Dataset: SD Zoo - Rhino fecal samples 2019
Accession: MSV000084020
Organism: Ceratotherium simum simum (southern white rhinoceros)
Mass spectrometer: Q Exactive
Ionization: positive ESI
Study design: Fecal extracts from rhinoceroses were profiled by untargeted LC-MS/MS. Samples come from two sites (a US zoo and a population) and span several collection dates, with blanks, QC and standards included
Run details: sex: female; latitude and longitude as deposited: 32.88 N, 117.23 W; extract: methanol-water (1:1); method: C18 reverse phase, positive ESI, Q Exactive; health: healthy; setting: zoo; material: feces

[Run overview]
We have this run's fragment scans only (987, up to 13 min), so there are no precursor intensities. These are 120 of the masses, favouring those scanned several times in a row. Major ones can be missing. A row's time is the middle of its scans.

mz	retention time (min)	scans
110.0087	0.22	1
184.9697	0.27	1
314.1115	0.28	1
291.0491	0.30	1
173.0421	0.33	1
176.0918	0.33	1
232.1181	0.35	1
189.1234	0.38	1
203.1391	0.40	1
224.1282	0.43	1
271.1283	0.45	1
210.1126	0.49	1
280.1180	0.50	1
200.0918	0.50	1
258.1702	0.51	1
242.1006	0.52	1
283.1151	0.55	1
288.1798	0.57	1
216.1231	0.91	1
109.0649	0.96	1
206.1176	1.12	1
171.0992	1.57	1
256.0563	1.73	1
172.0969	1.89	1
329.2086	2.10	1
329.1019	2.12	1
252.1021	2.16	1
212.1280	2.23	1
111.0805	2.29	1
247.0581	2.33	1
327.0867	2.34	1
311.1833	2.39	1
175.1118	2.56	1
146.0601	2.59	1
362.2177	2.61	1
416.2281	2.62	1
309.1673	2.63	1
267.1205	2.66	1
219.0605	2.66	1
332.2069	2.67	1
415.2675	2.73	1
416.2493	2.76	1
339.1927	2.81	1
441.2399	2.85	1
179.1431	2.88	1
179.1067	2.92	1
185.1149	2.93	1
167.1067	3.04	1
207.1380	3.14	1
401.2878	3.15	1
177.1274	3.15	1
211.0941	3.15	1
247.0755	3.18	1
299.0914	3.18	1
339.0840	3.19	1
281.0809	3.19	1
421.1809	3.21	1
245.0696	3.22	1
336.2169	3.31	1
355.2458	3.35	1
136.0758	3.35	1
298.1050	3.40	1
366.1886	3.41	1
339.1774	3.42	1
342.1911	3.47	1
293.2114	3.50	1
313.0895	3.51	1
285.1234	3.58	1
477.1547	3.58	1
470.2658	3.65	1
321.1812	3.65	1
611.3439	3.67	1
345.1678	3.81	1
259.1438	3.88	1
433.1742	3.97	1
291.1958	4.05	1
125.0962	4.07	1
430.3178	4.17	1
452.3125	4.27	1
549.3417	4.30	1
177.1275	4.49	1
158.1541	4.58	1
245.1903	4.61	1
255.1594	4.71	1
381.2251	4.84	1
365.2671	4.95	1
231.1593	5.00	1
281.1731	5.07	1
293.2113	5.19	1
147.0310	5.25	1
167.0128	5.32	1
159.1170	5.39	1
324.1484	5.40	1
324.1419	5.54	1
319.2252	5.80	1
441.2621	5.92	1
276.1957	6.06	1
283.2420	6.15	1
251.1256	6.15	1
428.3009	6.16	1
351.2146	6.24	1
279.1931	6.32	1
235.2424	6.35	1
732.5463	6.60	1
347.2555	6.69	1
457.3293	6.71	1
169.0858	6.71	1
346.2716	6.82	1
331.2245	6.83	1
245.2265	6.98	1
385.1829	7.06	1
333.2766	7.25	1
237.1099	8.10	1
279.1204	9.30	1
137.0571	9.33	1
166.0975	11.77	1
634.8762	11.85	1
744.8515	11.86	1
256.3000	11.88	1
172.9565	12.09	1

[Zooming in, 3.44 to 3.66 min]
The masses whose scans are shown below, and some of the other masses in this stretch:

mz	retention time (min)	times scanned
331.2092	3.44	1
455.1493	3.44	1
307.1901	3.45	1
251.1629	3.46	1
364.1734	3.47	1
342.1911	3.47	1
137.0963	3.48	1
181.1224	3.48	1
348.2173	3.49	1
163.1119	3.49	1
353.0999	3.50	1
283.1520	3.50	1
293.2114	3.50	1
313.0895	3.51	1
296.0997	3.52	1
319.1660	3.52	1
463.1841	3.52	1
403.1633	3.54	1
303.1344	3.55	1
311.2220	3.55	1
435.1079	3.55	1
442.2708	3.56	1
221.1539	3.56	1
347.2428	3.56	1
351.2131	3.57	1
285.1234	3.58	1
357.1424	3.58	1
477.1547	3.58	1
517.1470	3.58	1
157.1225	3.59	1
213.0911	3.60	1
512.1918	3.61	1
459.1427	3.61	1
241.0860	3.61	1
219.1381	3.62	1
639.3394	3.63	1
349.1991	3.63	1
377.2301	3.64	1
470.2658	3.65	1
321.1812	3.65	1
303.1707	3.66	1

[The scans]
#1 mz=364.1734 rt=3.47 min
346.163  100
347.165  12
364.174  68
Tentative composition C17H27NNaO6+. A better scan would help confirm this.
Peak formulas, by exact mass:
  346.163: C17H25NNaO5+ loss of H2O
  364.174: C17H27NNaO6+ precursor

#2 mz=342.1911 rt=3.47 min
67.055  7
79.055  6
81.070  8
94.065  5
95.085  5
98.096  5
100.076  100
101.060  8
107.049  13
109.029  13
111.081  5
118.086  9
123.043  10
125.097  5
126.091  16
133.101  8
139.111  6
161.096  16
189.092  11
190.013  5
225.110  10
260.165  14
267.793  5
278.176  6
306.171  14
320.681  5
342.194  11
Likely formula C17H27NO6 ([M+H]+, ion C17H28NO6+). Likely class: Carboxylic acids and derivatives.
Peak formulas, by exact mass:
  67.055: C5H7+
  79.055: C6H7+
  81.070: C6H9+
  94.065: C6H8N+
  95.085: C7H11+
  98.096: C6H12N+
  100.076: C5H10NO+
  101.060: C5H9O2+
  107.049: C7H7O+
  109.029: C6H5O2+
  111.081: C7H11O+
  118.086: C5H12NO2+
  125.097: C8H13O+
  126.091: C7H12NO+
  133.101: C10H13+
  161.096: C11H13O+
  260.165: C16H22NO2+
  278.176: C16H24NO3+ loss of CH2O2 + H2O
  306.171: C17H24NO4+ loss of 2 H2O
  342.194: C17H28NO6+ precursor

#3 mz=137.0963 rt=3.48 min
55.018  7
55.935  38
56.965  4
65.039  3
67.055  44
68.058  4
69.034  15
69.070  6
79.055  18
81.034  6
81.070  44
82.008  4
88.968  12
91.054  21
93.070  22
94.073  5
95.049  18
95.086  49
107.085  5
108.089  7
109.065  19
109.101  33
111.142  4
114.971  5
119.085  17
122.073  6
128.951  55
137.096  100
Composition C9H13O+; not identified further.
Peak formulas, by exact mass:
  55.018: C3H3O+ loss of C6H10
  65.039: C5H5+ loss of C4H8O
  67.055: C5H7+ loss of C4H6O
  69.034: C4H5O+ loss of C5H8
  69.070: C5H9+ loss of C4H4O
  79.055: C6H7+ loss of C3H6O
  81.034: C5H5O+ loss of C4H8
  81.070: C6H9+ loss of C3H4O
  91.054: C7H7+ loss of C2H6O
  93.070: C7H9+ loss of C2H4O
  95.049: C6H7O+ loss of C3H6
  95.086: C7H11+ loss of C2H2O
  107.085: C8H11+ loss of CH2O
  109.065: C7H9O+ loss of C2H4
  109.101: C8H13+ loss of CO
  119.085: C9H11+ loss of H2O
  122.073: C8H10O+•
  137.096: C9H13O+ precursor

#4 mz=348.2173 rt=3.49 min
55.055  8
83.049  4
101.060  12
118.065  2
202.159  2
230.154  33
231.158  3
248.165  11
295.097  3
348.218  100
Tentative composition C20H30NO4+.
Candidates for C20H30NO4 [M]+, with the chance of each:
  O=C(O)CCCCCCCC=Cc1cccc[n+]1CCCCC(=O)O (in silico) (13%)
  O=C(O)CCCCCCCC=Cc1ccc[n+](CCCCC(=O)O)c1 (in silico) (4%)
  something else (83%)
Peak formulas, by exact mass:
  55.055: C4H7+
  83.049: C5H7O+
  101.060: C5H9O2+
  118.065: C8H8N+
  202.159: C14H20N+
  230.154: C15H20NO+
  248.165: C15H22NO2+
  348.218: C20H30NO4+ precursor

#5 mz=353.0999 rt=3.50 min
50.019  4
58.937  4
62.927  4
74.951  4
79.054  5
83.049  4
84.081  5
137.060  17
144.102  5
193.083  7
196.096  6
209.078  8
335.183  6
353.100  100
Low-mass fragments fit 137.060 C8H9O2+, 84.081 C5H10N+, 83.049 C5H7O+, 79.054 C6H7+. Often a marker: 84.081 (lysine or pipecolate immonium); isomers are possible. No formula scored well. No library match.

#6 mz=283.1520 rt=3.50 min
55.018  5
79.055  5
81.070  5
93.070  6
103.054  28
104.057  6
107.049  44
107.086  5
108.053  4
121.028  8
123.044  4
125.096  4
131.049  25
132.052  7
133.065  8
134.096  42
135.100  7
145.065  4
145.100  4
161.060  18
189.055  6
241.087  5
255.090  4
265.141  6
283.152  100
Precursor loses H2O to 265.141. Low-mass fragments fit 134.096 C9H12N+, 125.096 C8H13O+, 123.044 C7H7O2+, 121.028 C7H5O2+, 107.086 C8H11+, 103.054 C8H7+, 93.070 C7H9+, 81.070 C6H9+, 79.055 C6H7+, 55.018 C3H3O+. No formula scored well. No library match.

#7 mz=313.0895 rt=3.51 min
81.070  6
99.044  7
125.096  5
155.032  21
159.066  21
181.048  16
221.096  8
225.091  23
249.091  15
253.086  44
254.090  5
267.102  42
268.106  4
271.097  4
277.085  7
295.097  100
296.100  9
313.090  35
Likely formula C12H18O8 ([M+Na]+, ion C12H18NaO8+). Much of the strong signal is not assigned to this ion.

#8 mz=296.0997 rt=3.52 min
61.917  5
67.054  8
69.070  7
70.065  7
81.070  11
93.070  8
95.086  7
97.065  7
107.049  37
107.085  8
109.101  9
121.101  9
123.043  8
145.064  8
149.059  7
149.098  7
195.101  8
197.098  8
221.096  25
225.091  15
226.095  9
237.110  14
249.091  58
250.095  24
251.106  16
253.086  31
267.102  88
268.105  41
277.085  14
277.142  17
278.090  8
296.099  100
Composition C18H15O4+; not identified further. The selected precursor is its M+1 isotope peak.

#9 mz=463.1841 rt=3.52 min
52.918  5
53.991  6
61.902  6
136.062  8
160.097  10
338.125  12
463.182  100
Likely Diferuloyl putrescine, COc1cc(C=CC(=O)NCCCCNC(=O)C=Cc2ccc(O)c(OC)c2)ccc1O (C24H28N2O6, [M+Na]+). Likely class: Cinnamic acids and derivatives. This ion alone may not settle the call.
Peak formulas, by exact mass:
  136.062: C7H8N2O+•
  160.097: C7H14NO3+
  338.125: C17H19N2NaO4+•
  463.182: C24H28N2NaO6+ precursor

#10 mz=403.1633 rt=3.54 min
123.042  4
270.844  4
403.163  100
Tentative composition C22H24N2NaO4+. A better scan would help confirm this.
Peak formulas, by exact mass:
  123.042: C5H8NaO2+
  403.163: C22H24N2NaO4+ precursor

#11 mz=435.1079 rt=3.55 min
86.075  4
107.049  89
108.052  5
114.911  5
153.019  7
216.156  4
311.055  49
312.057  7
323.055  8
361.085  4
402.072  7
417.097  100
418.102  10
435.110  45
Likely formula C24H18O8 ([M+H]+, ion C24H19O8+).
Peak formulas, by exact mass:
  107.049: C7H7O+
  153.019: C7H5O4+
  311.055: C17H11O6+
  323.055: C18H11O6+
  417.097: C24H17O7+ loss of H2O
  435.110: C24H19O8+ precursor

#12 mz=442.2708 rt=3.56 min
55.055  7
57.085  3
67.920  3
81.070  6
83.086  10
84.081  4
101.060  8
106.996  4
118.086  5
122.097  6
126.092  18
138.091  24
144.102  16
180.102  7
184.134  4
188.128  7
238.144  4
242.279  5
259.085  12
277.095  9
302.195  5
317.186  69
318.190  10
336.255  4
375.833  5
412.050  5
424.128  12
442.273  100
Tentative composition C25H36N3O4+.
Peak formulas, by exact mass:
  55.055: C4H7+
  81.070: C6H9+
  83.086: C6H11+
  84.081: C5H10N+
  101.060: C5H9O2+
  118.086: C5H12NO2+
  122.097: C8H12N+
  126.092: C7H12NO+
  138.091: C8H12NO+
  144.102: C7H14NO2+
  180.102: C10H14NO2+
  184.134: C10H18NO2+
  188.128: C9H18NO3+
  238.144: C13H20NO3+
  317.186: C18H25N2O3+
  442.273: C25H36N3O4+ precursor

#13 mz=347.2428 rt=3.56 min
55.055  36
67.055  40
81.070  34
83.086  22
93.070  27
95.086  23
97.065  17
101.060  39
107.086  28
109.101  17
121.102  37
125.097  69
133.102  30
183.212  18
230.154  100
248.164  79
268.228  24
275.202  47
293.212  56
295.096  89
Tentative composition C18H35O6+.
Peak formulas, by exact mass:
  55.055: C4H7+
  67.055: C5H7+
  81.070: C6H9+
  83.086: C6H11+
  93.070: C7H9+
  95.086: C7H11+
  97.065: C6H9O+
  101.060: C5H9O2+
  107.086: C8H11+
  109.101: C8H13+
  121.102: C9H13+
  125.097: C8H13O+
  133.102: C10H13+
  275.202: C18H27O2+
  293.212: C18H29O3+ loss of 3 H2O

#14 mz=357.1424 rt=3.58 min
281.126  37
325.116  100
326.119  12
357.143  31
Likely formula C17H22N2O5 ([M+Na]+, ion C17H22N2NaO5+). Likely class: Carboxylic acids and derivatives.
Peak formulas, by exact mass:
  281.126: C15H18N2NaO2+ loss of C2H4O3
  325.116: C16H18N2NaO4+ loss of CH4O
  357.143: C17H22N2NaO5+ precursor

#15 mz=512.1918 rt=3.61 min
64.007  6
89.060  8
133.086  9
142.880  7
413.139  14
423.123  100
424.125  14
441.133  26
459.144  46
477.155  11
Formula only (level 4): ion C27H30NO9+; adduct uncertain.
Peak formulas, by exact mass:
  89.060: C4H9O2+
  133.086: C6H13O3+
  413.139: C26H21O5+
  423.123: C27H19O5+
  441.133: C27H21O6+
  459.144: C27H23O7+ loss of 2 H2O + NH3
  477.155: C27H25O8+ loss of H2O + NH3

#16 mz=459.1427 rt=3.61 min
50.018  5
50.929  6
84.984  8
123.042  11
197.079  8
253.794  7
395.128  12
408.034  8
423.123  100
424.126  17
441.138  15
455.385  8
Tentative composition C27H23O7+. This ion alone may not settle the call.
Peak formulas, by exact mass:
  395.128: C26H19O4+ loss of CH2O2 + H2O
  423.123: C27H19O5+ loss of 2 H2O

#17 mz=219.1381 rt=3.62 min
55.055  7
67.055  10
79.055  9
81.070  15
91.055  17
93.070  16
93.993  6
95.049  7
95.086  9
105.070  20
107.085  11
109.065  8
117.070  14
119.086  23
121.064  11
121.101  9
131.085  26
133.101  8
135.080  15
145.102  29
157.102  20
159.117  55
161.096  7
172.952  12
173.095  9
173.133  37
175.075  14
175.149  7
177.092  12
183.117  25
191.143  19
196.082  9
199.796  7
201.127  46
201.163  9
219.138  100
Composition C14H19O2+; not identified further.
Peak formulas, by exact mass:
  55.055: C4H7+
  67.055: C5H7+
  79.055: C6H7+
  81.070: C6H9+
  91.055: C7H7+
  93.070: C7H9+
  95.049: C6H7O+
  95.086: C7H11+
  105.070: C8H9+
  107.085: C8H11+
  109.065: C7H9O+
  117.070: C9H9+
  119.086: C9H11+
  121.064: C8H9O+ loss of C6H10O
  121.101: C9H13+ loss of C5H6O2
  131.085: C10H11+ loss of C4H8O2
  133.101: C10H13+ loss of C4H6O2
  135.080: C9H11O+ loss of C5H8O
  145.102: C11H13+ loss of C3H6O2
  157.102: C12H13+ loss of C2H6O2
  159.117: C12H15+ loss of C2H4O2
  161.096: C11H13O+ loss of C3H6O
  173.095: C12H13O+ loss of C2H6O
  173.133: C13H17+ loss of CH2O2
  175.075: C11H11O2+ loss of C3H8
  175.149: C13H19+ loss of CO2
  177.092: C11H13O2+ loss of C3H6
  183.117: C14H15+ loss of 2 H2O
  191.143: C13H19O+ loss of CO
  201.127: C14H17O+ loss of H2O
  219.138: C14H19O2+ precursor

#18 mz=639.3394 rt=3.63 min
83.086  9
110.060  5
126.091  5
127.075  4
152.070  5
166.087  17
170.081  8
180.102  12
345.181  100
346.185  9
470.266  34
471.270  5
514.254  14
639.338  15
Likely formula C34H46N4O8 ([M+H]+, ion C34H47N4O8+). Likely class: Tetrapyrroles and derivatives.
Peak formulas, by exact mass:
  83.086: C6H11+
  110.060: C6H8NO+
  126.091: C7H12NO+
  127.075: C7H11O2+
  152.070: C8H10NO2+
  166.087: C9H12NO2+
  170.081: C8H12NO3+
  180.102: C10H14NO2+
  345.181: C19H25N2O4+
  470.266: C26H36N3O5+
  639.338: C34H47N4O8+ precursor

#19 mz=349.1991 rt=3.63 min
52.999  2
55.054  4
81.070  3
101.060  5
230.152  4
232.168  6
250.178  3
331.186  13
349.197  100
Likely formula C18H30O5 ([M+Na]+, ion C18H30NaO5+). This ion alone may not settle the call.
Peak formulas, by exact mass:
  52.999: CH2NaO+
  55.054: C4H7+
  81.070: C6H9+
  101.060: C5H9O2+
  349.197: C18H30NaO5+ precursor

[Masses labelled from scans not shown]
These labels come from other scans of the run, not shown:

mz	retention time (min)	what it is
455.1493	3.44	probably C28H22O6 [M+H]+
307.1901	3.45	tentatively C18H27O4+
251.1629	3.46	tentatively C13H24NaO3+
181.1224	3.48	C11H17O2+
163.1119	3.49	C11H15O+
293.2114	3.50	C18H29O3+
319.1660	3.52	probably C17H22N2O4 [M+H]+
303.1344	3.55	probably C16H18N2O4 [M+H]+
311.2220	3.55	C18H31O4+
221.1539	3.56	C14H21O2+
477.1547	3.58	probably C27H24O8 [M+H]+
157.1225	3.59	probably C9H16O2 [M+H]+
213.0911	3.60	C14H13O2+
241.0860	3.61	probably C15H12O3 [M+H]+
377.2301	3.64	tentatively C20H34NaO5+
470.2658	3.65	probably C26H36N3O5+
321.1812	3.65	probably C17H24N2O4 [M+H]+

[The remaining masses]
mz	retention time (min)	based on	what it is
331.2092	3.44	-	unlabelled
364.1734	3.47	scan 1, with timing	probably [M+Na]+ of the molecule that gives 342.1911 (C17H27NO6)
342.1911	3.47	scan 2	probably C17H27NO6 [M+H]+
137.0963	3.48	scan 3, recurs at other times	C9H13O+ (perhaps background, or a peak's tail)
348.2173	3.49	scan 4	tentatively C20H30NO4+
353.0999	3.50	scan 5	unlabelled
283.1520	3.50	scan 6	unlabelled
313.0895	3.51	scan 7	probably C12H18O8 [M+Na]+ (the spectrum may be mixed)
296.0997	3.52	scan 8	perhaps an isotope peak of C18H15O4+
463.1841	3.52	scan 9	likely Diferuloyl putrescine, C24H28N2O6 [M+Na]+
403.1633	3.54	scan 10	tentatively C22H24N2NaO4+
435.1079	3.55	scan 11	probably C24H18O8 [M+H]+
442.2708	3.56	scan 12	tentatively C25H36N3O4+
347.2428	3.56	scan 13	tentatively C18H35O6+
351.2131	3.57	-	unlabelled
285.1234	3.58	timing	probably [M+H-H2O]+ of the molecule that gives 303.1344 (C16H18N2O4)
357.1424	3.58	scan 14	probably C17H22N2O5 [M+Na]+
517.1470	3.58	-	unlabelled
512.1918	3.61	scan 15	C27H30NO9+
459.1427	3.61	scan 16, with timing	probably [M+H-H2O]+ of the molecule that gives 477.1547 (C27H24O8)
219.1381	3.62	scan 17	C14H19O2+
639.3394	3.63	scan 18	probably C34H46N4O8 [M+H]+
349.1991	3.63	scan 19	probably C18H30O5 [M+Na]+
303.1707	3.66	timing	probably [M+H-H2O]+ of the molecule that gives 321.1812 (C17H24N2O4)

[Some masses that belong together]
- At 3.47 min, 2 masses probably come from one molecule, C17H27NO6: 342.1911 [M+H]+ and 364.1734 [M+Na]+.
- At 3.55 min, 2 masses probably come from one molecule, C16H18N2O4: 303.1344 [M+H]+ and 285.1234 [M+H-H2O]+.
- At 3.58 min, 2 masses probably come from one molecule, C27H24O8: 477.1547 [M+H]+ and 459.1427 [M+H-H2O]+.
- At 3.65 min, 2 masses probably come from one molecule, C17H24N2O4: 321.1812 [M+H]+ and 303.1707 [M+H-H2O]+.